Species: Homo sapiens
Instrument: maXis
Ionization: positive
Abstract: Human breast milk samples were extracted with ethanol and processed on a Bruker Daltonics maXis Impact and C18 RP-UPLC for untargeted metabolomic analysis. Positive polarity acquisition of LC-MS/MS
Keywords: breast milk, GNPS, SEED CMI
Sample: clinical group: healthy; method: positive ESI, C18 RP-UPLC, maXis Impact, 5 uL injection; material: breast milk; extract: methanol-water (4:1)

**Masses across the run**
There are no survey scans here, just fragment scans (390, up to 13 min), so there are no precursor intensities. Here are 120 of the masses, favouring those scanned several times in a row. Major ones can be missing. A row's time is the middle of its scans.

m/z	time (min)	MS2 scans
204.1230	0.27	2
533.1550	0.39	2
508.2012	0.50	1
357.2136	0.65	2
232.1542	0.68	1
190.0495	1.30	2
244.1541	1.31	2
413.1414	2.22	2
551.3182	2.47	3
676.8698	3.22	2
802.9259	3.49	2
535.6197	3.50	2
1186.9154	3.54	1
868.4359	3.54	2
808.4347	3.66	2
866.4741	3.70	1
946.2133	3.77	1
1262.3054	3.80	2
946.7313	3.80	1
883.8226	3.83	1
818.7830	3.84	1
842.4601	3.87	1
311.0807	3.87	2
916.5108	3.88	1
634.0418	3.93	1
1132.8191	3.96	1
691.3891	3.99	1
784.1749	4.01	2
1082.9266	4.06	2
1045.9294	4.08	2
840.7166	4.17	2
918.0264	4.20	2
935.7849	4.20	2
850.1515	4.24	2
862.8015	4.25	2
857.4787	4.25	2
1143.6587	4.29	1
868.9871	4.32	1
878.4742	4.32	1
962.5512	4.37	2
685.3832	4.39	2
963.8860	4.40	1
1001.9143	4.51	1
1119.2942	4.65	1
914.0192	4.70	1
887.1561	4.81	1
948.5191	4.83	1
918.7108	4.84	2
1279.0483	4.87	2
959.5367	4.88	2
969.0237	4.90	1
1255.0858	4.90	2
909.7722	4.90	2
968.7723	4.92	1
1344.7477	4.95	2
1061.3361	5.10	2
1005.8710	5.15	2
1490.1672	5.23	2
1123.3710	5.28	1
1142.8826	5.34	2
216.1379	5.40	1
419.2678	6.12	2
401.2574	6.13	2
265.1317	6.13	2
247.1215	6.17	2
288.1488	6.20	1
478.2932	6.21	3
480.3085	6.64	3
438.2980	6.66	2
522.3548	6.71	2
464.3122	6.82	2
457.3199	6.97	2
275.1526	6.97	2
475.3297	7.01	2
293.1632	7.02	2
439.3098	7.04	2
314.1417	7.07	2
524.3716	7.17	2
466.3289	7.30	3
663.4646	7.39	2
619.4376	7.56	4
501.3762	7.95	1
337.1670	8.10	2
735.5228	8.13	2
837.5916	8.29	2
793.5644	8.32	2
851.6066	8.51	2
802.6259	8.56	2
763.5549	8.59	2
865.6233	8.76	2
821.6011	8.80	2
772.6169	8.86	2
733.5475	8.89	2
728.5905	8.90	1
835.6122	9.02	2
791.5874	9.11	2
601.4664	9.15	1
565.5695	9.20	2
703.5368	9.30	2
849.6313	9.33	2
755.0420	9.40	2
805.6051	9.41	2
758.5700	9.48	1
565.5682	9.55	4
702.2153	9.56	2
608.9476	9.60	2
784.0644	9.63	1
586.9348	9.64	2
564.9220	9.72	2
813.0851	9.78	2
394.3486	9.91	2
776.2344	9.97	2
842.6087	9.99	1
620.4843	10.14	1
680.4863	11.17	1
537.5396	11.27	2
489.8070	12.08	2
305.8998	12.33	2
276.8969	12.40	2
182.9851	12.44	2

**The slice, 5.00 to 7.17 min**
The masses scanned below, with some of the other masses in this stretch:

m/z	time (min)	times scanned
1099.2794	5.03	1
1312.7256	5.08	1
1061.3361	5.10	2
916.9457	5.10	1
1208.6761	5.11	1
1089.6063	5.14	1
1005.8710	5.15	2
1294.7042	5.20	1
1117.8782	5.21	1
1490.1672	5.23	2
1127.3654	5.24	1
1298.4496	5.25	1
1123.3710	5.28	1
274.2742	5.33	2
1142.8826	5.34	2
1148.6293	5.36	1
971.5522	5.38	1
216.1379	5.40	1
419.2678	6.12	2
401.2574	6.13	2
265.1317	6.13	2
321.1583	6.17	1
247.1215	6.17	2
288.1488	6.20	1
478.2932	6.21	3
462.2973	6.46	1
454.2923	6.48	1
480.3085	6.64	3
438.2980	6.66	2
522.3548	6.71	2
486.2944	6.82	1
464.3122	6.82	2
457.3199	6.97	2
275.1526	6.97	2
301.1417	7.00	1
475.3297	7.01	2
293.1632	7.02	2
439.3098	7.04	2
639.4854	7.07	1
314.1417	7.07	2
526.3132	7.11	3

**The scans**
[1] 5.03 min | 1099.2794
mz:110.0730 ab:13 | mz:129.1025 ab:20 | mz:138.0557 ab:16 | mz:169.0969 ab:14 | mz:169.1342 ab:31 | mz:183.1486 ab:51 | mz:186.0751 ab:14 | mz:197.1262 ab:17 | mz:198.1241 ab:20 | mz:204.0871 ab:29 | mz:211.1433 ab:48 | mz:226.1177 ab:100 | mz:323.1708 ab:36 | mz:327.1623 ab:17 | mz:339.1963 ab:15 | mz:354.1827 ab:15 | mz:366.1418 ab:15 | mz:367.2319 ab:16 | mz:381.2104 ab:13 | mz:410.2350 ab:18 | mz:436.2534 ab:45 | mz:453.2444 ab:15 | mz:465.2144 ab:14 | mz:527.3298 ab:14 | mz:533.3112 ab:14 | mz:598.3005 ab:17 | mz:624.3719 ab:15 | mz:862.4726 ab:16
Fragments with one fitting formula: 169.1342 C9H17N2O+, 138.0557 C7H8NO2+, 129.1025 C6H13N2O+.

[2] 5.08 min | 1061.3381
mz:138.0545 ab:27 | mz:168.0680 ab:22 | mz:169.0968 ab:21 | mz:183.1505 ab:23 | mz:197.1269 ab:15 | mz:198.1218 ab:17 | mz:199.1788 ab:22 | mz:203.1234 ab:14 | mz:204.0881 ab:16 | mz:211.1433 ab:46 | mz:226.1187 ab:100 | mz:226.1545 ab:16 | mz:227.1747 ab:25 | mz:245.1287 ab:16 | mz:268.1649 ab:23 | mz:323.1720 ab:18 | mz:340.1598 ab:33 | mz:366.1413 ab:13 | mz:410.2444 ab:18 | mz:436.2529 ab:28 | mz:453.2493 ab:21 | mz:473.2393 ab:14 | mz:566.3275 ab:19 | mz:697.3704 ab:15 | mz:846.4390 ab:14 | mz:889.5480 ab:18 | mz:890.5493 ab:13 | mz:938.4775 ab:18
No confident match or formula.

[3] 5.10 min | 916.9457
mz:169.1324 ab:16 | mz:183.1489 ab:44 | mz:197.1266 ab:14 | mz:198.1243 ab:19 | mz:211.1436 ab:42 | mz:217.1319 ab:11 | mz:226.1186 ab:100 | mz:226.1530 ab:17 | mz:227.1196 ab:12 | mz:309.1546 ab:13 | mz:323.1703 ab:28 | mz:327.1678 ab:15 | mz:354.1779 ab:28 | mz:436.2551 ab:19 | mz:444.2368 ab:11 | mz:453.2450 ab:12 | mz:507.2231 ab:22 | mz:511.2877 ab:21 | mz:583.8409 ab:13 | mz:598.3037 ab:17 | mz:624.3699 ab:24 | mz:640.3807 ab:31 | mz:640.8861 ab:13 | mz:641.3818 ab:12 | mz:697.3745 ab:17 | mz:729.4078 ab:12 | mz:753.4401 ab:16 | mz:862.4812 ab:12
Not annotated.

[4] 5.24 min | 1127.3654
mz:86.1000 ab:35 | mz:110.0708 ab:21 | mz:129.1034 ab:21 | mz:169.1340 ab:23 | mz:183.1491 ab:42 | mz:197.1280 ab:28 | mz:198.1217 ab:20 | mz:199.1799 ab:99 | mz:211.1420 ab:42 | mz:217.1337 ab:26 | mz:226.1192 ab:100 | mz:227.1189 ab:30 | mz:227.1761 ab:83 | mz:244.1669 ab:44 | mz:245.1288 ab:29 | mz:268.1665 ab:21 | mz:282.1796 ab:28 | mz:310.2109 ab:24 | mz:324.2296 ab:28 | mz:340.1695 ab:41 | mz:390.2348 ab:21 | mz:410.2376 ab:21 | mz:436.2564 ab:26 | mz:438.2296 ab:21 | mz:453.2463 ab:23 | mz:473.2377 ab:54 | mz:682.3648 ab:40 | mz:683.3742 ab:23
Fragments with one fitting formula: 169.1340 C9H17N2O+, 110.0708 C5H8N3+. Often a marker: 110.0708 (histidine immonium); isomers are possible.

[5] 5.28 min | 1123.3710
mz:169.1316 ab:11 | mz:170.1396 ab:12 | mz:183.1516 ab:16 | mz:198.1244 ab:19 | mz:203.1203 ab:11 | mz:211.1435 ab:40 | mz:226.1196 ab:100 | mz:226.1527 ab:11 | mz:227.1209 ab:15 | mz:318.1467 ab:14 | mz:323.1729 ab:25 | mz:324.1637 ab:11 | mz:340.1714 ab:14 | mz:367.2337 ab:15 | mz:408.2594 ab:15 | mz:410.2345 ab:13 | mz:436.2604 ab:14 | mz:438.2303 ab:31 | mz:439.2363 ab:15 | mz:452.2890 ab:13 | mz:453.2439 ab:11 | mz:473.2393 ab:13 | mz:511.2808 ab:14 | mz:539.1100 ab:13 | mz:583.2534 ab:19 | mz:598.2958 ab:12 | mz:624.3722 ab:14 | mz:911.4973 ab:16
Fragments with one fitting formula: 170.1396 C7H16N5+.

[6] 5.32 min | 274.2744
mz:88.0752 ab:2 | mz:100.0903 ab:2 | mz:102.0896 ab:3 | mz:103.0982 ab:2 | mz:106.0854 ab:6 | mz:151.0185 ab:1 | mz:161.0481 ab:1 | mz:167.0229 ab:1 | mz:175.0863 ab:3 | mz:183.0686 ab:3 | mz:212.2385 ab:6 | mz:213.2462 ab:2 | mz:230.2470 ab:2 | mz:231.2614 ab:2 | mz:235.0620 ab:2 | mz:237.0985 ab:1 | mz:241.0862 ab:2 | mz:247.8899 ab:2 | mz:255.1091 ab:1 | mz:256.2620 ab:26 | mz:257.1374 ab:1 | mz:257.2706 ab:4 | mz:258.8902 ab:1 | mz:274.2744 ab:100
The ion is C16H36NO2+. This scan alone may not settle the call.

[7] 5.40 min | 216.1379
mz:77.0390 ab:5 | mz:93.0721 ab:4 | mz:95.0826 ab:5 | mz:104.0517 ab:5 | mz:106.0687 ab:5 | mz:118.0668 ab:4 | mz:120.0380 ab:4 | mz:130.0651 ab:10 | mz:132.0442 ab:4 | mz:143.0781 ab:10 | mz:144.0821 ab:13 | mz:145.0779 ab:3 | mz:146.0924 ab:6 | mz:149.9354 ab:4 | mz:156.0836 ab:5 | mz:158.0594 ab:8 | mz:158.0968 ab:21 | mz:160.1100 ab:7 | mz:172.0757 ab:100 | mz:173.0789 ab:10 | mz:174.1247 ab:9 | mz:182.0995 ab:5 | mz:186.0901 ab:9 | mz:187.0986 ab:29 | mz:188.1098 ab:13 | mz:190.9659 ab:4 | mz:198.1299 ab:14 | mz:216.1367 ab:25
Ion C14H18NO+, likely [M+H]+ of C14H17NO; structure open. This scan alone may not settle the call.
Assigned peaks:
  77.0390 = C6H5+
  130.0651 = C9H8N+ (C5H10O lost)
  132.0442 = C8H6NO+ (C6H12 lost)
  158.0594 = C10H8NO+ (C4H10 lost)
  158.0968 = C11H12N+ (C3H6O lost)
  172.0757 = C11H10NO+ (C3H8 lost)
  187.0986 = C12H13NO+•
  216.1367 = C14H18NO+ precursor

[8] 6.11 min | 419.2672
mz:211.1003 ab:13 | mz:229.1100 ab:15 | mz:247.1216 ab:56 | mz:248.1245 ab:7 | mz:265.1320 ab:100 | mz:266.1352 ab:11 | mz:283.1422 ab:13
Candidate ion formulas, none certain: C20H40N2O5P+ 0.10.

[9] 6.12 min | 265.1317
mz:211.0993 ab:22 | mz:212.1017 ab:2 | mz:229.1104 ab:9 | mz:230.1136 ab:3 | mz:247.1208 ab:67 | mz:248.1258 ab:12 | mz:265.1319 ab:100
Neutral losses: H2O to 247.1208, 2 H2O to 229.1104, 3 H2O to 211.0993. Candidate ion formulas, none certain: C10H22N2O4P+ 0.15.

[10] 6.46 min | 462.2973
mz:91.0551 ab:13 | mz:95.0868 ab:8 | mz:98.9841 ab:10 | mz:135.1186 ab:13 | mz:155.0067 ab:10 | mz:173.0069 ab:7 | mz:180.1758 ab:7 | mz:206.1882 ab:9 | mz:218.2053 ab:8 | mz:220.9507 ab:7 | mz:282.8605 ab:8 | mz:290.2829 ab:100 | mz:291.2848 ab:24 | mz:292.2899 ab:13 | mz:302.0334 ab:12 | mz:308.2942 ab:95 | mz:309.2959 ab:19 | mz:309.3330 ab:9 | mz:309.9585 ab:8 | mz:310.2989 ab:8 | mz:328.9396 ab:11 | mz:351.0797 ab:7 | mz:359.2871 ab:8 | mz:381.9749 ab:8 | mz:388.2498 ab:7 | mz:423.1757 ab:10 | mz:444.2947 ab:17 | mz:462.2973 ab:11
Best ion formula, uncertain: C23H45NO6P+.
Assigned peaks:
  91.0551 = C7H7+
  98.9841 = H4O4P+
  180.1758 = C12H22N+
  290.2829 = C20H36N+
  308.2942 = C20H38NO+
  462.2973 = C23H45NO6P+ precursor

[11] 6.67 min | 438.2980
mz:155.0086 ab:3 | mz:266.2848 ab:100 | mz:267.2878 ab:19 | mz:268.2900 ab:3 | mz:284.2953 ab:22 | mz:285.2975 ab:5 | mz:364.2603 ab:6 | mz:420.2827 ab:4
A weak lead: LPE O-16:1, C21H44NO6P, [M+H]+. This scan alone may not settle the call.
Assigned peaks:
  266.2848 = C18H36N+
  284.2953 = C18H38NO+
  364.2603 = C18H39NO4P+ (C3H6O2 lost)

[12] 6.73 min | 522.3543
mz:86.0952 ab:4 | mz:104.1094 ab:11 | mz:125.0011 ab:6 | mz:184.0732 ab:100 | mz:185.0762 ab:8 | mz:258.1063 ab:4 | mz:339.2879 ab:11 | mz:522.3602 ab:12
The ion is C26H53NO7P+. Likely class: Glycerophospholipids. This scan alone may not settle the call.
Assigned peaks:
  184.0732 = C5H15NO4P+
  339.2879 = C21H39O3+
  522.3602 = C26H53NO7P+ precursor

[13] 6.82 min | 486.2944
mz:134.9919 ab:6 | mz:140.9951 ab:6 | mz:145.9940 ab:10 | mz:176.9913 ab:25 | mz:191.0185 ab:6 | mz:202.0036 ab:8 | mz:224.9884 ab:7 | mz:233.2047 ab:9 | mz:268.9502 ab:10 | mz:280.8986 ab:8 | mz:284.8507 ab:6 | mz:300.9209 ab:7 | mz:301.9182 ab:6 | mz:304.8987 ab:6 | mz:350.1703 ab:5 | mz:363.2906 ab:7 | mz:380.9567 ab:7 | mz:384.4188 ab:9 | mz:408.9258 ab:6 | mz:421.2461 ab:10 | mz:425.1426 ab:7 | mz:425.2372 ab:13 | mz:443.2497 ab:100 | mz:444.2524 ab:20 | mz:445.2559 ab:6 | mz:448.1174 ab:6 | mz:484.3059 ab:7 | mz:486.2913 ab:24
The ion is C23H46NNaO6P+.

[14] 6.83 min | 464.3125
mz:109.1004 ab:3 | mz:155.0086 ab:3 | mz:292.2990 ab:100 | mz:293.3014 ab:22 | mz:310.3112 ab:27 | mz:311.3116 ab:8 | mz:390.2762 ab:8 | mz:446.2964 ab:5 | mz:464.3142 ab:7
LPE O-18:2, C23H46NO6P, [M+H]+ (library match). (ether lysophosphatidylethanolamine).
Assigned peaks:
  292.2990 = C20H38N+
  310.3112 = C20H40NO+
  390.2762 = C20H41NO4P+ (C3H6O2 lost)
  464.3142 = C23H47NO6P+ precursor

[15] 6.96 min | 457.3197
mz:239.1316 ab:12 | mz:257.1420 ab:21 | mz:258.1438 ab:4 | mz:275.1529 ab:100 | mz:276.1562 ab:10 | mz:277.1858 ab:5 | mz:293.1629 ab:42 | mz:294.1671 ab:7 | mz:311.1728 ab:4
Candidate ion formulas, none certain: C24H46N2O4P+ 0.22.

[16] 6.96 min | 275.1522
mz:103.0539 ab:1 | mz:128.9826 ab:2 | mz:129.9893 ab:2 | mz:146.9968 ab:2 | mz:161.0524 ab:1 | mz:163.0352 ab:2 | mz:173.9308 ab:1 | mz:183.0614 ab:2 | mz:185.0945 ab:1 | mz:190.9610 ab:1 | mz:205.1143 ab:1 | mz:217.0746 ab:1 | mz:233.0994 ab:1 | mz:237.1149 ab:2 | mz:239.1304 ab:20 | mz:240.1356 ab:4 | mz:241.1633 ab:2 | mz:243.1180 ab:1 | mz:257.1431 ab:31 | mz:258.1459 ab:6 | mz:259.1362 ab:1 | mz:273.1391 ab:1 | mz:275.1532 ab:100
Neutral losses: H2O to 257.1431, 2 H2O to 239.1304.

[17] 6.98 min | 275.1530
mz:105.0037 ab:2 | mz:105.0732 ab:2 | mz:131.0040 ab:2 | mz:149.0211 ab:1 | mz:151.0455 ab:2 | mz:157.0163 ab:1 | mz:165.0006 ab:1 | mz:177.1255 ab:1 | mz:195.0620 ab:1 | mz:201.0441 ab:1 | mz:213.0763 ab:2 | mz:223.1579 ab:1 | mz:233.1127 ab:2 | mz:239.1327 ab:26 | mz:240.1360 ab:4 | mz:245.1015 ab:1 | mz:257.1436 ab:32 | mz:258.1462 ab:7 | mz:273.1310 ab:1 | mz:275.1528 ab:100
Neutral losses: H2O to 257.1436, 2 H2O to 239.1327.

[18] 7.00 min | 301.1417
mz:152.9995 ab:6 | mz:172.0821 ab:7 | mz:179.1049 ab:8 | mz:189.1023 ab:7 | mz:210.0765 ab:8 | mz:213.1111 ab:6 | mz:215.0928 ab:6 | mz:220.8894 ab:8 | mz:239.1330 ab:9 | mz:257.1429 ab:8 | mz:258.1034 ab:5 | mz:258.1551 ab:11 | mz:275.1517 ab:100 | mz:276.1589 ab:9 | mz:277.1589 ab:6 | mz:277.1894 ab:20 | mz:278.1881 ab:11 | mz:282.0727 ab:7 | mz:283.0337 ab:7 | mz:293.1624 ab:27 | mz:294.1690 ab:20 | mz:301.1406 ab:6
The ion is C16H22NaO4+. Another ion of the same compound would help confirm this. Much of the strong signal is not assigned to this ion.

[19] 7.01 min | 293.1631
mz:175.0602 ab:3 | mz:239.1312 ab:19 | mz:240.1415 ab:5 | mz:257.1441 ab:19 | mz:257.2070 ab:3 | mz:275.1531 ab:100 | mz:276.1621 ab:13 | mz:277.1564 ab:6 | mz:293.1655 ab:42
Neutral losses: H2O to 275.1531, 3 H2O to 239.1312. Candidate ion formulas, none certain: C11H25N4O3S+ 0.25.

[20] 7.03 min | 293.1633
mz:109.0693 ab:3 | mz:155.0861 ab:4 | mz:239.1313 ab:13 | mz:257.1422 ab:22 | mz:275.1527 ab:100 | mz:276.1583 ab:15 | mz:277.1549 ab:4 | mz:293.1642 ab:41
Neutral losses: H2O to 275.1527, 2 H2O to 257.1422, 3 H2O to 239.1313.

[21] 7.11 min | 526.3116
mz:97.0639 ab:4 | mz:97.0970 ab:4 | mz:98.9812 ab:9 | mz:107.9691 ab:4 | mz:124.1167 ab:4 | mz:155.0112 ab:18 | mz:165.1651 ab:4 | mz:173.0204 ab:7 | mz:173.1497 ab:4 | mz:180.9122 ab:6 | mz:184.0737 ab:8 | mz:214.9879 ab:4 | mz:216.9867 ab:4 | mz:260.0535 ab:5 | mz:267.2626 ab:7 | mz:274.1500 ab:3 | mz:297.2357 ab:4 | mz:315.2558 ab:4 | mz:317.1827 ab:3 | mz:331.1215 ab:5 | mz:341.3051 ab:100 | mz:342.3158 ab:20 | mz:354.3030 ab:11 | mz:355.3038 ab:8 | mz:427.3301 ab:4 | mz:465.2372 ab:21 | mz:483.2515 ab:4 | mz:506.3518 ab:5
The ion is C24H49NO9P+. Likely class: Glycerophospholipids.
Assigned peaks:
  97.0639 = C6H9O+
  155.0112 = C3H8O5P+
  173.0204 = C3H10O6P+
  184.0737 = C5H15NO4P+
  260.0535 = C6H15NO8P+
  341.3051 = C21H41O3+

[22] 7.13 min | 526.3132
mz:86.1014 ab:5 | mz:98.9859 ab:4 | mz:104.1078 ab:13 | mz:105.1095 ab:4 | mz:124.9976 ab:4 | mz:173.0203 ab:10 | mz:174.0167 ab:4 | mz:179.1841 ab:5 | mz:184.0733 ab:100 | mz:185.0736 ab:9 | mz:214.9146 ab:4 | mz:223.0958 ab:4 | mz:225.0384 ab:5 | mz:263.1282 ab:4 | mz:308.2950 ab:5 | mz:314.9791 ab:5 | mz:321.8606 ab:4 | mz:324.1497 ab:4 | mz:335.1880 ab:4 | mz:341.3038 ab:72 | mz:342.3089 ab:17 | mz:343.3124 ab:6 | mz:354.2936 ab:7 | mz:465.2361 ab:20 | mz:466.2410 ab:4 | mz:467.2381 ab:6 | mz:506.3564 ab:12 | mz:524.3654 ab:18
A weak lead: LPS 18:0, C24H48NO9P, [M+H]+.
Assigned peaks:
  104.1078 = C5H14NO+
  173.0203 = C3H10O6P+
  184.0733 = C5H15NO4P+
  223.0958 = C12H15O4+
  225.0384 = C10H9O6+
  308.2950 = C20H38NO+
  341.3038 = C21H41O3+

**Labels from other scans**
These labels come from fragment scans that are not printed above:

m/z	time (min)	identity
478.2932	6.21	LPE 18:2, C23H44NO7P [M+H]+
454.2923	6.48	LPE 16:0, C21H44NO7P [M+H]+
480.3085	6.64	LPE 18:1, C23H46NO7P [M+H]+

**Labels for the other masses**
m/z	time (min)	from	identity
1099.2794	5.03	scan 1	unknown
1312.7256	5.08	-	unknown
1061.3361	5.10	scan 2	unknown
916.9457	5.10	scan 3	unknown
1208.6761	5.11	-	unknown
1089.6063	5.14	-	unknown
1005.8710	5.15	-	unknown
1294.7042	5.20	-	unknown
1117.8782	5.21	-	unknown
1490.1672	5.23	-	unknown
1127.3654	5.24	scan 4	unknown
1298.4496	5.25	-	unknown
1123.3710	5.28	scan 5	unknown
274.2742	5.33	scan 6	probably C16H36NO2+
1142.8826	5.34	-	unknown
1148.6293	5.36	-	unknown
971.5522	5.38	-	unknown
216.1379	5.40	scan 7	probably C14H17NO [M+H]+
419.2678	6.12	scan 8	unknown
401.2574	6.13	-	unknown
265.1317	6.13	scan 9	unknown
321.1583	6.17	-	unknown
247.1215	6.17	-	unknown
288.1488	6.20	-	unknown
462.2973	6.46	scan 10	tentatively C23H45NO6P+
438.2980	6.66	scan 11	tentatively LPE O-16:1, C21H44NO6P [M+H]+
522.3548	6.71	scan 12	probably C26H53NO7P+
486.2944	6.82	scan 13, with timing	probably [M+Na]+ of the molecule that gives 464.3122 (putatively LPE O-18:2)
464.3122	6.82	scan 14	putatively LPE O-18:2, C23H46NO6P [M+H]+
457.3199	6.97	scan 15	unknown
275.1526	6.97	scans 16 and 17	unknown
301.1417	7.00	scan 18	probably C16H22NaO4+ (the spectrum may be mixed)
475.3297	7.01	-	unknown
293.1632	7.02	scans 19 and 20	unknown
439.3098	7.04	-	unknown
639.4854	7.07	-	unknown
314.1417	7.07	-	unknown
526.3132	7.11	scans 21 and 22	tentatively LPS 18:0, C24H48NO9P [M+H]+

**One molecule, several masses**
- At 6.82 min, 2 masses probably come from one molecule, putatively LPE O-18:2 (C23H46NO6P): 464.3122 [M+H]+ and 486.2944 [M+Na]+.